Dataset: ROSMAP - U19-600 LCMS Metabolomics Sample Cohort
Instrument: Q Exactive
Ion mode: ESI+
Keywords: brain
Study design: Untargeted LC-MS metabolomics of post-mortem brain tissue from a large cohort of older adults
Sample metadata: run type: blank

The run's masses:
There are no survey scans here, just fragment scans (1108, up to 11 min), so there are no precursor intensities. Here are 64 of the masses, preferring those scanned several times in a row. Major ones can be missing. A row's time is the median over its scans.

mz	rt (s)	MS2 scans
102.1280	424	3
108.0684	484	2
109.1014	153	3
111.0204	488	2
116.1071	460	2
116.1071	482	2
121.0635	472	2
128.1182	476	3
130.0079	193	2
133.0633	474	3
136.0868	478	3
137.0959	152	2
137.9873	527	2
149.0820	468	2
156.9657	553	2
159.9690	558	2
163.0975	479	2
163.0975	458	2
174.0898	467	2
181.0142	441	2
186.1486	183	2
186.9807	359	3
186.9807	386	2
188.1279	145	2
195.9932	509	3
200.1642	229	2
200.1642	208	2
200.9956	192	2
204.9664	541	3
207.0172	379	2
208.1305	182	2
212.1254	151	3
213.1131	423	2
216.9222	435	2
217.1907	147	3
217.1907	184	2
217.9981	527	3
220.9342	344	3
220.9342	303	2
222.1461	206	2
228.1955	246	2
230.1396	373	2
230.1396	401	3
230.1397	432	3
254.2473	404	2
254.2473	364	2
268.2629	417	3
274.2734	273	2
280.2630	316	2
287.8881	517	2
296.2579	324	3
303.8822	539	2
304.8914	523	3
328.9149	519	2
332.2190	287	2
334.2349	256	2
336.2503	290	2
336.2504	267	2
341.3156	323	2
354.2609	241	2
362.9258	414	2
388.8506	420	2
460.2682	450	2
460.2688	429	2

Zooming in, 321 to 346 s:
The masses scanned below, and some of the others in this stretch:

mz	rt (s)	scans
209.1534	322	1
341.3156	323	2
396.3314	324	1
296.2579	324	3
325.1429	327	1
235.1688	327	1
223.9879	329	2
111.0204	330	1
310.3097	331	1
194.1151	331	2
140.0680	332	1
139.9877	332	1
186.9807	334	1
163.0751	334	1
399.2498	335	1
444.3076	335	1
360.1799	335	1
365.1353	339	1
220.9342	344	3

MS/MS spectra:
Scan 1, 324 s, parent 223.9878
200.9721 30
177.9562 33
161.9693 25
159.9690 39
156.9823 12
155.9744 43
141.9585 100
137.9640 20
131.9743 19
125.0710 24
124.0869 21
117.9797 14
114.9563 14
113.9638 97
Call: Likely inorganic or metal-containing ion. Estimated probability 0.80.

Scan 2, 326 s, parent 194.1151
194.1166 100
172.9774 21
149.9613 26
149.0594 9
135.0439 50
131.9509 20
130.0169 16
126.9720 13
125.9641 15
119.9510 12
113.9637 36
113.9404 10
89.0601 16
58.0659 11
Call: Likely inorganic or metal-containing ion. A better scan would help confirm this. Estimated probability 0.78.

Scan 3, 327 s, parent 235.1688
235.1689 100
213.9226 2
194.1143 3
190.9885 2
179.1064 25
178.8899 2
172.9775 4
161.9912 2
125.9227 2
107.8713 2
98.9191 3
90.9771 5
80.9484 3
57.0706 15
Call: [M+H]+ of C15H22O2, probably 3,5-Ditert-butyl-4-hydroxybenzaldehyde, CC(C)(C)c1cc(C=O)cc(C(C)(C)C)c1O. Estimated probability 0.83.
Annotated peaks:
- 235.1689 C15H23O2+ (precursor)
- 179.1064 C11H15O2+ from *c1cc(C=O)cc(C(C)(C)C)c1O
- 57.0706 C4H9+ from *C(C)(C)C
Possible structures for C15H22O2 [M+H]+ (probability):
- 3,5-Ditert-butyl-4-hydroxybenzaldehyde, CC(C)(C)c1cc(C=O)cc(C(C)(C)C)c1O (0.83)
- 3,5-Di-tert-butylsalicylaldehyde, CC(C)(C)c1cc(C=O)c(O)c(C(C)(C)C)c1 (0.08)
- something else (0.09)

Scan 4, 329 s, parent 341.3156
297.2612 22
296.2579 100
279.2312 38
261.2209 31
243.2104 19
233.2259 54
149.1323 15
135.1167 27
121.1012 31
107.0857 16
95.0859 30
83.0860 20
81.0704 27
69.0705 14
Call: Tentative composition C20H41N2O2+. A better scan would help confirm this. Estimated probability 0.73.
Annotated peaks:
- 296.2579 C18H34NO2+ (C2H7N lost)
- 233.2259 C17H29+
- 149.1323 C11H17+
- 135.1167 C10H15+
- 121.1012 C9H13+
- 107.0857 C8H11+
- 95.0859 C7H11+
- 83.0860 C6H11+
- 81.0704 C6H9+
- 69.0705 C5H9+
Possible structures for C20H40N2O2 [M+H]+ (probability):
- CC(C)CCC(CC(=O)NCCCN(C)C)C1CCOC(C)(C)C1 (0.20)
- something else (0.80)

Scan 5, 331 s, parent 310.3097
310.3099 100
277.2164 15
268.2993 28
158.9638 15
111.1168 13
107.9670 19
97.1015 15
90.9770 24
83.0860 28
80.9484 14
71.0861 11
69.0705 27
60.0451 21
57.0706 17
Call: C20H40NO+; most likely C20H39NO as [M+H]+. No structure assigned. Estimated probability 0.72.
Annotated peaks:
- 310.3099 C20H40NO+ (precursor)
- 268.2993 C18H38N+ (C2H2O lost)
- 111.1168 C8H15+
- 97.1015 C7H13+
- 83.0860 C6H11+
- 71.0861 C5H11+
- 69.0705 C5H9+
- 60.0451 C2H6NO+
- 57.0706 C4H9+
Possible structures for C20H39NO [M+H]+ (probability):
- N-[(Z)-octadec-9-enyl]acetamide, CCCCCCCCC=CCCCCCCCCNC(C)=O (0.17)
- something else (0.83)

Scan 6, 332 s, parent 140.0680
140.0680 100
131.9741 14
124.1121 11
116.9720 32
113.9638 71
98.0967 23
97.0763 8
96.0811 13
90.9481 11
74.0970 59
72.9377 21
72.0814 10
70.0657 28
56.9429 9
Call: Unassigned.

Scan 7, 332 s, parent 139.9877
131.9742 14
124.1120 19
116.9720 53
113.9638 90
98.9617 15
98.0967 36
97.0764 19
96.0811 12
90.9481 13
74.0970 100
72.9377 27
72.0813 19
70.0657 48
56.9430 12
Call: Likely inorganic or metal-containing ion. A better scan would help confirm this. Estimated probability 0.78.

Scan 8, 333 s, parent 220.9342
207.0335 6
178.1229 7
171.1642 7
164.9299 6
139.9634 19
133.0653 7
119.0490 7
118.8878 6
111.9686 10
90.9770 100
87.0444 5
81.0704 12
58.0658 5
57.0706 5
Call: Likely inorganic or metal-containing ion. Estimated probability 0.80.

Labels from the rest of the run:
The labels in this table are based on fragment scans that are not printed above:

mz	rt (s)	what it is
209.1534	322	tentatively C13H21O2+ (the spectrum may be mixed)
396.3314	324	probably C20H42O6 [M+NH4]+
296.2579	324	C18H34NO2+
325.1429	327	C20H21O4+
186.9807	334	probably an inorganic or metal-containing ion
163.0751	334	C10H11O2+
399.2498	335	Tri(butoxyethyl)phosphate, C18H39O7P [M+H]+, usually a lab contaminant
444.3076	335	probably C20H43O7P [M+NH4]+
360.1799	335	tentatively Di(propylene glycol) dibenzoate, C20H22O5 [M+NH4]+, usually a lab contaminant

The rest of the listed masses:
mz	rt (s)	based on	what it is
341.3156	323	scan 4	tentatively C20H41N2O2+
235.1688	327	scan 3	likely 3,5-Ditert-butyl-4-hydroxybenzaldehyde, C15H22O2 [M+H]+, usually a lab contaminant
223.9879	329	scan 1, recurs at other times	probably an inorganic or metal-containing ion (perhaps background, or a peak's tail)
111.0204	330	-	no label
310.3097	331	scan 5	probably C20H39NO [M+H]+
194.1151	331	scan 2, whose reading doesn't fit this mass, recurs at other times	no label (perhaps background, or a peak's tail)
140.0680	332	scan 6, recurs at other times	no label (perhaps background, or a peak's tail)
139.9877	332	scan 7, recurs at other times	probably an inorganic or metal-containing ion (perhaps background, or a peak's tail)
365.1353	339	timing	probably [M+Na]+ of the molecule that gives 360.1799 (tentatively Di(propylene glycol) dibenzoate), usually a lab contaminant
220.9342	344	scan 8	probably an inorganic or metal-containing ion

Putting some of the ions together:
- At 335 s, 2 masses probably come from one molecule, tentatively Di(propylene glycol) dibenzoate (C20H22O5), usually a lab contaminant: 360.1799 [M+NH4]+ and 365.1353 [M+Na]+.